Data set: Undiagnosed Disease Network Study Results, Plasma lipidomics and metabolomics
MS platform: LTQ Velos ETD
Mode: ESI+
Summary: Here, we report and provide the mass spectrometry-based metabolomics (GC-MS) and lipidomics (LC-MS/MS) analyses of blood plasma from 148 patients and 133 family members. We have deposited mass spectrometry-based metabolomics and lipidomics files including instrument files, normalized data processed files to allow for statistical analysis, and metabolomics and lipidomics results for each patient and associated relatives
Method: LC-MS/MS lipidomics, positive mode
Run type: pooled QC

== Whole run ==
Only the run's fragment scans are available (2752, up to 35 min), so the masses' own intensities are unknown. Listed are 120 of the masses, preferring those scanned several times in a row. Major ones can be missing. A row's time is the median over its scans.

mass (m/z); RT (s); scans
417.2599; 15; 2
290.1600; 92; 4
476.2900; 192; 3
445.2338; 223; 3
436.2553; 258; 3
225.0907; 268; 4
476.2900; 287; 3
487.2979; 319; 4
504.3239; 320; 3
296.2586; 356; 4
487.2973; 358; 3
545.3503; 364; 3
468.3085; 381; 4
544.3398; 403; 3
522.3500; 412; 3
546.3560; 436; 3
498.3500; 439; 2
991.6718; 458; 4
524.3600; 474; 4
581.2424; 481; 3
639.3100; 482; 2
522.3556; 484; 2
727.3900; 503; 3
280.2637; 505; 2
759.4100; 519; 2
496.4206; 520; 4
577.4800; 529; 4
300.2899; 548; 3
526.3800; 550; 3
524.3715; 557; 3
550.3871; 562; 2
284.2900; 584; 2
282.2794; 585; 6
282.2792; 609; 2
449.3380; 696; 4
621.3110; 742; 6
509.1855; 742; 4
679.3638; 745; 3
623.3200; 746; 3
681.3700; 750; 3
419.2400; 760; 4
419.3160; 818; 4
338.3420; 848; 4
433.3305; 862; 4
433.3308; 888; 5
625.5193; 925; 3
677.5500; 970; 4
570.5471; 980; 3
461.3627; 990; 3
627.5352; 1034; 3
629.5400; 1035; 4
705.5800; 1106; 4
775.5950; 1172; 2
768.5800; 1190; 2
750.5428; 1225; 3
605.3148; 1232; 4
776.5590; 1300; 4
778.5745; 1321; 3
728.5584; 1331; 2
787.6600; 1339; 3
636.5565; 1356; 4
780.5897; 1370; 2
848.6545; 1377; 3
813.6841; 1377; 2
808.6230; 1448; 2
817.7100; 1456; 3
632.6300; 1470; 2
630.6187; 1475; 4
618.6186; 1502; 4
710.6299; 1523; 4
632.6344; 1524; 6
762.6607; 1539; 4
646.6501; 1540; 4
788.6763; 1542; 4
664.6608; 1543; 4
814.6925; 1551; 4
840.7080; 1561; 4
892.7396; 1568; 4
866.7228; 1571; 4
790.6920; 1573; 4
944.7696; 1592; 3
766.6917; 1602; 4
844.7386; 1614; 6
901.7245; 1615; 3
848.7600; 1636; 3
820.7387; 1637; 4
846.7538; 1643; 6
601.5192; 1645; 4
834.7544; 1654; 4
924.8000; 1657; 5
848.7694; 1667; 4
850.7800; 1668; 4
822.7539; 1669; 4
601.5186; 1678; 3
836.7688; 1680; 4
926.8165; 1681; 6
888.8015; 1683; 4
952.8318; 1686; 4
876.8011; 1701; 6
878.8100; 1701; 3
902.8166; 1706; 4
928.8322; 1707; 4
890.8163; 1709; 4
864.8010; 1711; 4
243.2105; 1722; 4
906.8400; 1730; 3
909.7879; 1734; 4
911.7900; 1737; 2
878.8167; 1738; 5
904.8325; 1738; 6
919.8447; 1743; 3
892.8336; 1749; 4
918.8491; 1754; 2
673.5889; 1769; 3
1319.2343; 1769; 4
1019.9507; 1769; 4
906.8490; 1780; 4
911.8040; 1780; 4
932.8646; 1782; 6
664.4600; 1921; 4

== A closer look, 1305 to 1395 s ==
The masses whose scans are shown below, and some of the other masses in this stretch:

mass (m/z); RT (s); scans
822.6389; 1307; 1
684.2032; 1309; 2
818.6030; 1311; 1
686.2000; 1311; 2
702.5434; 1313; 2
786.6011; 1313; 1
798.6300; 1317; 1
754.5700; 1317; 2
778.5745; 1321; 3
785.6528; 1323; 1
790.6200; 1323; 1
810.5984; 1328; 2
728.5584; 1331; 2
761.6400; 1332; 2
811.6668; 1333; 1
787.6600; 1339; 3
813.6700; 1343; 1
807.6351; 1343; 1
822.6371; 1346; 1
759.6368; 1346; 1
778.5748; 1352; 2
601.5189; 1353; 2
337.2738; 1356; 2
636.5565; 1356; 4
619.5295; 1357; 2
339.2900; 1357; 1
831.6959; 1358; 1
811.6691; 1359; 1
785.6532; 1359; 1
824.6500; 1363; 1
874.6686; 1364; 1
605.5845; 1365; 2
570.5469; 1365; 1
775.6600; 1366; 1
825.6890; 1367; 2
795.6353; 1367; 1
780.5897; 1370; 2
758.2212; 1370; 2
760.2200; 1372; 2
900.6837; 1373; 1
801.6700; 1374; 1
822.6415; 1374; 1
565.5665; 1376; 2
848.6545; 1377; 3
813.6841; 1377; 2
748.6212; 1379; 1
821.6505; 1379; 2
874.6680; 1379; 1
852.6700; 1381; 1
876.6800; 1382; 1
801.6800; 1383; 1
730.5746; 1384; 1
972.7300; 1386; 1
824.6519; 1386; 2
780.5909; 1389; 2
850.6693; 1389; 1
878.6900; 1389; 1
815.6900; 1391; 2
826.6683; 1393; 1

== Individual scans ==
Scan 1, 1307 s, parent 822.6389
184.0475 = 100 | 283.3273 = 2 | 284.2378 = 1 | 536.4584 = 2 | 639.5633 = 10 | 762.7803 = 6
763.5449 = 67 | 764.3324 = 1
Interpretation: Best ion formula, uncertain: C48H89NO7P+. This scan alone may not settle the call. Much of the strong signal is not assigned to this ion.

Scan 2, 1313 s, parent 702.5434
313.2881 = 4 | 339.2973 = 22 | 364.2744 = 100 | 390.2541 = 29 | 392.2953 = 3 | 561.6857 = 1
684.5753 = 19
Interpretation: Best ion formula, uncertain: C39H77NO7P+. Estimated probability 0.87. Likely class: Glycerophospholipids.
Peaks: 313.2881 C23H37+

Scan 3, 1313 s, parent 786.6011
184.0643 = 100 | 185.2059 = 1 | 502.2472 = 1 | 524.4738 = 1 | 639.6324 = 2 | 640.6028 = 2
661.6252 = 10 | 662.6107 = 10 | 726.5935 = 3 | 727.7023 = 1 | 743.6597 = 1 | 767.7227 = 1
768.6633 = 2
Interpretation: Best ion formula, uncertain: C44H85NO8P+. This scan alone may not settle the call. Estimated probability 0.73.
Peaks: 662.6107 C42H80NO4+

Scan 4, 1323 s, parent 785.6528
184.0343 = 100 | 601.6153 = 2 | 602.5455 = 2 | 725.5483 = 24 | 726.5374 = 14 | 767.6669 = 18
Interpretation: Composition C45H90N2O6P+; not identified further. This scan alone may not settle the call. Much of the strong signal is not assigned to this ion.

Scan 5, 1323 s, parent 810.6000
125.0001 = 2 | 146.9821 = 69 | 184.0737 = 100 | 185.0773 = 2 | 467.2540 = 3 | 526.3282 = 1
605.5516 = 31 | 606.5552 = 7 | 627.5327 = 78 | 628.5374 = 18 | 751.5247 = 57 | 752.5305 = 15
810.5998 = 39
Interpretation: Composition C44H86NNaO8P+; not identified further. This scan alone may not settle the call. Estimated probability 0.92.
Peaks: 146.9821 C2H5NaO4P+; 605.5516 C39H73O4+; 751.5247 C41H77NaO8P+ (loss of C3H9N); 810.5998 C44H86NNaO8P+ precursor

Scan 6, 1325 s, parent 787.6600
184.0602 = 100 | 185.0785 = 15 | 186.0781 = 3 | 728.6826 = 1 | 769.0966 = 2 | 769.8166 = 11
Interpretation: Best ion formula, uncertain: C45H90N2O6P+. The selected precursor is its M+2 isotope peak.

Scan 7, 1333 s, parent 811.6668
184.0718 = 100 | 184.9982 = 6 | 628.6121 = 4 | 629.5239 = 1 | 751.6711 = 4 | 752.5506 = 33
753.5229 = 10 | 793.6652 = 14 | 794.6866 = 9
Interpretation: Best ion formula, uncertain: C47H92N2O6P+.

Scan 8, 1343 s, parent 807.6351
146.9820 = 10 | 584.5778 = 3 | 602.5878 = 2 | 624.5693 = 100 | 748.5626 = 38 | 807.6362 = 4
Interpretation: A weak lead: SM 40:2;O2, C45H89N2O6P, [M+Na]+. Estimated probability 0.51.
Peaks: 146.9820 C2H5NaO4P+; 624.5693 C40H75NNaO2+; 748.5626 C42H80NNaO6P+ (loss of C3H9N); 807.6362 C45H89N2NaO6P+ precursor

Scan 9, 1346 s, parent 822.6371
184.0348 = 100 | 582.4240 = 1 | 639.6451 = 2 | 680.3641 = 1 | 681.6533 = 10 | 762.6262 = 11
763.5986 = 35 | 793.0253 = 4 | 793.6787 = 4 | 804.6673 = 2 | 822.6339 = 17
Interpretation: Best ion formula, uncertain: C48H89NO7P+. This scan alone may not settle the call.

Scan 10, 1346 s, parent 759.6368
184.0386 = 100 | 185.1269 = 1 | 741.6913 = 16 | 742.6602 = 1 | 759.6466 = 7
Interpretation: Composition C43H88N2O6P+; not identified further. This scan alone may not settle the call.

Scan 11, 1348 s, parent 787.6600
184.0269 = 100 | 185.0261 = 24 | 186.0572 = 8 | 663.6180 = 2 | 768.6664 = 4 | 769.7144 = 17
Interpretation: Best ion formula, uncertain: C45H90N2O6P+. The selected precursor is its M+2 isotope peak.

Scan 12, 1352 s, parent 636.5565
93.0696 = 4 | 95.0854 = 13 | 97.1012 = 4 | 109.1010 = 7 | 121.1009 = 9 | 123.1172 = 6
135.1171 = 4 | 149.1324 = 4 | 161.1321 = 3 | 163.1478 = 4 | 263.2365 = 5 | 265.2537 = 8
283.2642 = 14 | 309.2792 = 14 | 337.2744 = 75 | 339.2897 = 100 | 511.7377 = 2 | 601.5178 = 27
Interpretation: Lipid: DG 18:1_18:2 (C39H70O5, [M+NH4]+).
Peaks: 93.0696 C7H9+; 95.0854 C7H11+; 97.1012 C7H13+; 109.1010 C8H13+; 121.1009 C9H13+; 123.1172 C9H15+; 135.1171 C10H15+; 149.1324 C11H17+; 263.2365 C18H31O+; 265.2537 C18H33O+; 283.2642 C18H35O2+; 309.2792 C20H37O2+; 337.2744 C21H37O3+; 339.2897 C21H39O3+; 601.5178 C39H69O4+ (loss of H2O + NH3)

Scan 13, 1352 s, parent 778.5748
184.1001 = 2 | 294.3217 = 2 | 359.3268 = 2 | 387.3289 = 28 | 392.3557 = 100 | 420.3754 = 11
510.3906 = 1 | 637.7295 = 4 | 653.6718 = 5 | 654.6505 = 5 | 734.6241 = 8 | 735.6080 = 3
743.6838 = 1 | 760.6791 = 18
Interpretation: Composition C45H81NO7P+; not identified further. Estimated probability 0.98. Likely class: Glycerophospholipids. This scan alone may not settle the call.

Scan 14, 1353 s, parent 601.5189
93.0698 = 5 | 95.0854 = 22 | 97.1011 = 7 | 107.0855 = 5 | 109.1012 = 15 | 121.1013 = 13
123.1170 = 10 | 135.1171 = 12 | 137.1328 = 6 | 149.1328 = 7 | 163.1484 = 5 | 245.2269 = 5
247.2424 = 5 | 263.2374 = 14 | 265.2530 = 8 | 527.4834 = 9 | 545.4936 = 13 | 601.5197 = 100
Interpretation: Appears at about the same time as scan 12, and together they fit one molecule, C39H70O5, as [M+NH4]+ there and [M+H-H2O]+ here. That would make the ion C39H69O4+.
Peaks: 93.0698 C7H9+; 95.0854 C7H11+; 97.1011 C7H13+; 107.0855 C8H11+; 109.1012 C8H13+; 121.1013 C9H13+; 123.1170 C9H15+; 135.1171 C10H15+; 137.1328 C10H17+; 149.1328 C11H17+; 163.1484 C12H19+; 245.2269 C18H29+; 247.2424 C18H31+; 263.2374 C18H31O+; 265.2530 C18H33O+; 527.4834 C36H63O2+ (loss of C3H6O2); 545.4936 C36H65O3+ (loss of C3H4O); 601.5197 C39H69O4+ precursor

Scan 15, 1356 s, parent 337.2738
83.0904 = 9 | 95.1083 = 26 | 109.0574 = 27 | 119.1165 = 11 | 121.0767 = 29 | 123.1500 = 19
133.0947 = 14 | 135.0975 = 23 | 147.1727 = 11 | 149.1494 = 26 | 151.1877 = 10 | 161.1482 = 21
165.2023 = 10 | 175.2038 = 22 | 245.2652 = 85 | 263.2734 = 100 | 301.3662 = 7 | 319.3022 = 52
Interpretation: Best ion formula, uncertain: C21H37O3+.

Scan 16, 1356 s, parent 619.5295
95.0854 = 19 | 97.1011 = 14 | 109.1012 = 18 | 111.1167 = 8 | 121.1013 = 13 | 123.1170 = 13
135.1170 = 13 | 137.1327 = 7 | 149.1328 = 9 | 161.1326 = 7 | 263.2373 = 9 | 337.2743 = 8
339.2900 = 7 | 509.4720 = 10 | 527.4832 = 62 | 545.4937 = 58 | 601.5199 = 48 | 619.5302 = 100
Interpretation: Comes out with scan 12, and the two masses fit one molecule, C39H70O5, as [M+NH4]+ there and [M+H]+ here. So this ion is probably C39H71O5+.
Peaks: 95.0854 C7H11+; 97.1011 C7H13+; 109.1012 C8H13+; 111.1167 C8H15+; 121.1013 C9H13+; 123.1170 C9H15+; 135.1170 C10H15+; 137.1327 C10H17+; 149.1328 C11H17+; 161.1326 C12H17+; 263.2373 C18H31O+; 337.2743 C21H37O3+; 339.2900 C21H39O3+; 509.4720 C36H61O+; 527.4832 C36H63O2+ (loss of C3H8O3); 545.4937 C36H65O3+ (loss of C3H6O2); 601.5199 C39H69O4+ (loss of H2O); 619.5302 C39H71O5+ precursor

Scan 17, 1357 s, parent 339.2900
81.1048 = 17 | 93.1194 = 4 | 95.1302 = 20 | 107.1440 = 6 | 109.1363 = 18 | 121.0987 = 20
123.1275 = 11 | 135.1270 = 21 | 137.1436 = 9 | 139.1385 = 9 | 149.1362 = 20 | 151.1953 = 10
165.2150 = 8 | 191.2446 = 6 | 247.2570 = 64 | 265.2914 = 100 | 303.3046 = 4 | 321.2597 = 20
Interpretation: Best ion formula, uncertain: C21H39O3+. This scan alone may not settle the call.

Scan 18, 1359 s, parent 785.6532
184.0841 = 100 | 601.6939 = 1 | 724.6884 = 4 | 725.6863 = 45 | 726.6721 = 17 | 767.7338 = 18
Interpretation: Composition C45H90N2O6P+; not identified further. Estimated probability 0.90.
Peaks: 184.0841 C8H12N2O3+•

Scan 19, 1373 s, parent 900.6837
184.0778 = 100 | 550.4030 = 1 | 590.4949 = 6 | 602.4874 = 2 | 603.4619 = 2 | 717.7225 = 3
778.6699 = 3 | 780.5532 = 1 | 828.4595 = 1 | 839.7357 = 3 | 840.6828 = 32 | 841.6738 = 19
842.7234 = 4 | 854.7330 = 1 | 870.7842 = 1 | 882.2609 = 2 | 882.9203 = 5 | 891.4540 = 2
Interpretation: Best ion formula, uncertain: C54H95NO7P+. This scan alone may not settle the call.

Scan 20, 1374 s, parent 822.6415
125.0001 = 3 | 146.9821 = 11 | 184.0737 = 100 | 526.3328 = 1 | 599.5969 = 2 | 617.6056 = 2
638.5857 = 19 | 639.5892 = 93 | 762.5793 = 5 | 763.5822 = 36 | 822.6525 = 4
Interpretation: A weak lead: PC O-40:5, C48H88NO7P, [M+H]+. Estimated probability 0.56.
Peaks: 184.0737 C5H15NO4P+; 638.5857 C43H76NO2+; 639.5892 C47H75+; 762.5793 C45H81NO6P+ (loss of C3H8O)

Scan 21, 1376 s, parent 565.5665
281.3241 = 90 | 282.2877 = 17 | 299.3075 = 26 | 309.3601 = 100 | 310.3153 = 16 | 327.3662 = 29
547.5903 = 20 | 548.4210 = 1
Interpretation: Composition C36H73N2O2+; not identified further. This scan alone may not settle the call. Much of the strong signal is not assigned to this ion.

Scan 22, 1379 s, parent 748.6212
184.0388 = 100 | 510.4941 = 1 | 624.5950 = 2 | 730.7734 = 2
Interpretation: Best ion formula, uncertain: C42H87NO7P+. This scan alone may not settle the call.

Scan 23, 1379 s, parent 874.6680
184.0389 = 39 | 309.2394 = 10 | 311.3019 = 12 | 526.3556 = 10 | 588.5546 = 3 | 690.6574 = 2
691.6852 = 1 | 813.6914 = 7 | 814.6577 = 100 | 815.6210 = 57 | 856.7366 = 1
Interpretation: Best ion formula, uncertain: C52H93NO7P+. This scan alone may not settle the call.

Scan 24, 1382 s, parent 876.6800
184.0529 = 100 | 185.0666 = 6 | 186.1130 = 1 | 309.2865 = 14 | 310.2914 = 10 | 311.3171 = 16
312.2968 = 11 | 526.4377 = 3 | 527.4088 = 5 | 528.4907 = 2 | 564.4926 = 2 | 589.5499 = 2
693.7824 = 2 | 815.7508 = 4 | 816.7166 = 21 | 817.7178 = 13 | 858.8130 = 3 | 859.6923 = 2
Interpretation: A weak lead: PC O-44:6, C52H94NO7P, [M+H]+. This scan alone may not settle the call. Estimated probability 0.56.

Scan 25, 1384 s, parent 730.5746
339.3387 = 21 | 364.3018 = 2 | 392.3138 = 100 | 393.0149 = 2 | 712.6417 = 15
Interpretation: Composition C41H81NO7P+; not identified further. This scan alone may not settle the call.

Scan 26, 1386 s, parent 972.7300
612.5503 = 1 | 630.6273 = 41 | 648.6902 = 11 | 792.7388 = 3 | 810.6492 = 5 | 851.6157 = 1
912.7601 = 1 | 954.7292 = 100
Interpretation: Best ion formula, uncertain: C54H102NO13+. This scan alone may not settle the call.

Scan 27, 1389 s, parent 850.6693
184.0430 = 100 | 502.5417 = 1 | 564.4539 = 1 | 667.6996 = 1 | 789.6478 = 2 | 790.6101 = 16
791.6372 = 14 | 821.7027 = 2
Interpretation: Ion C50H93NO7P+, likely [M+H]+ of C50H92NO7P; structure open. This scan alone may not settle the call. Estimated probability 0.77.
Peaks: 790.6101 C47H85NO6P+ (loss of C3H8O)

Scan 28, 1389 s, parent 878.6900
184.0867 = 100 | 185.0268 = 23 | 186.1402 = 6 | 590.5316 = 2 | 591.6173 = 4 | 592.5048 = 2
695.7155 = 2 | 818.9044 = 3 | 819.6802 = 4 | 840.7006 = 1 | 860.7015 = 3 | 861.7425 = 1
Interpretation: A weak lead: PC O-44:6, C52H94NO7P, [M+H]+. The selected precursor is its M+2 isotope peak. Estimated probability 0.58.

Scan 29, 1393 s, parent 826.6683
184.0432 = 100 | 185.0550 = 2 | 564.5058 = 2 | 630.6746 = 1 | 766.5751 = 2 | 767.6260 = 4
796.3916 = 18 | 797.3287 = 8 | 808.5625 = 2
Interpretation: Ion C48H93NO7P+, likely [M+H-H2O]+ of C48H94NO8P; structure open. Estimated probability 0.72.

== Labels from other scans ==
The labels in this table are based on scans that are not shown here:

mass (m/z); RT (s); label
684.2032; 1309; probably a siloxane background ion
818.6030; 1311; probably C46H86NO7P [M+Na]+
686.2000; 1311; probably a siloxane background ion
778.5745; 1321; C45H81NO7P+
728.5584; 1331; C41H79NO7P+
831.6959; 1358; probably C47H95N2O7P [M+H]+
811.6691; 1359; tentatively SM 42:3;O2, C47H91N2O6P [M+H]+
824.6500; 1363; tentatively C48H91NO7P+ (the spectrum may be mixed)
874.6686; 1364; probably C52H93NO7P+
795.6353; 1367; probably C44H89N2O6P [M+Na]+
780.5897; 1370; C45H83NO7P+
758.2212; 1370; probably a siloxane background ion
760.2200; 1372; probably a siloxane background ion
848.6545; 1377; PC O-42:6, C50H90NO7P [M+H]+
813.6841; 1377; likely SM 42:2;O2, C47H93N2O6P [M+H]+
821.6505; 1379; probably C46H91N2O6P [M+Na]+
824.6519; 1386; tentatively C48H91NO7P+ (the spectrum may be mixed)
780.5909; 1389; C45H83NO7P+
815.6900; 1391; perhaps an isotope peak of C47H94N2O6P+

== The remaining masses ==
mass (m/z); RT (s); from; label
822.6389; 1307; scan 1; tentatively C48H89NO7P+ (the spectrum may be mixed)
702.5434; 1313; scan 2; tentatively C39H77NO7P+
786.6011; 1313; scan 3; tentatively C44H85NO8P+
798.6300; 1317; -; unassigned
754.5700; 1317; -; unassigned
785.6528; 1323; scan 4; probably C45H90N2O6P+ (the spectrum may be mixed)
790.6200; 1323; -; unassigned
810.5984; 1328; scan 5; probably C44H86NNaO8P+
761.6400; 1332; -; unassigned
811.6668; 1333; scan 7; tentatively C47H92N2O6P+
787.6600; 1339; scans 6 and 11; perhaps an isotope peak of C45H90N2O6P+
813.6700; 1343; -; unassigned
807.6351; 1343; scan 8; tentatively SM 40:2;O2, C45H89N2O6P [M+Na]+
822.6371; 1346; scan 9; tentatively C48H89NO7P+
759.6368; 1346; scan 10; probably C43H88N2O6P+
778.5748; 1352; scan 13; probably C45H81NO7P+
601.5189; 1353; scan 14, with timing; probably [M+H-H2O]+ of the molecule that gives 636.5565 (DG 18:1_18:2)
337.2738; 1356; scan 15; tentatively C21H37O3+
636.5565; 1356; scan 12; DG 18:1_18:2, C39H70O5 [M+NH4]+
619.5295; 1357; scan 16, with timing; probably [M+H]+ of the molecule that gives 636.5565 (DG 18:1_18:2)
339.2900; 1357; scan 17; tentatively C21H39O3+
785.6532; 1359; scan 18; C45H90N2O6P+
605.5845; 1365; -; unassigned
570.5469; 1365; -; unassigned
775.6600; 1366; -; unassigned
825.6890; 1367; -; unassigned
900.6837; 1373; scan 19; tentatively C54H95NO7P+
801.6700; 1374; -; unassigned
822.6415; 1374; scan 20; tentatively PC O-40:5, C48H88NO7P [M+H]+
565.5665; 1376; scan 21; probably C36H73N2O2+ (the spectrum may be mixed)
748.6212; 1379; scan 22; tentatively C42H87NO7P+
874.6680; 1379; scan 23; tentatively C52H93NO7P+
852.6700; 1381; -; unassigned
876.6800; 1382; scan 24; tentatively PC O-44:6, C52H94NO7P [M+H]+
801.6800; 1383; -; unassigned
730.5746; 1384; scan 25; probably C41H81NO7P+
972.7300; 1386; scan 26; tentatively C54H102NO13+
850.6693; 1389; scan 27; probably C50H92NO7P [M+H]+
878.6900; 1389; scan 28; perhaps an isotope peak of C52H95NO7P+
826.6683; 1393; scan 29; probably C48H94NO8P [M+H-H2O]+

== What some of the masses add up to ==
- At 1356 s, 3 masses probably come from one molecule, DG 18:1_18:2 (C39H70O5): 636.5565 [M+NH4]+, 619.5295 [M+H]+ and 601.5189 [M+H-H2O]+.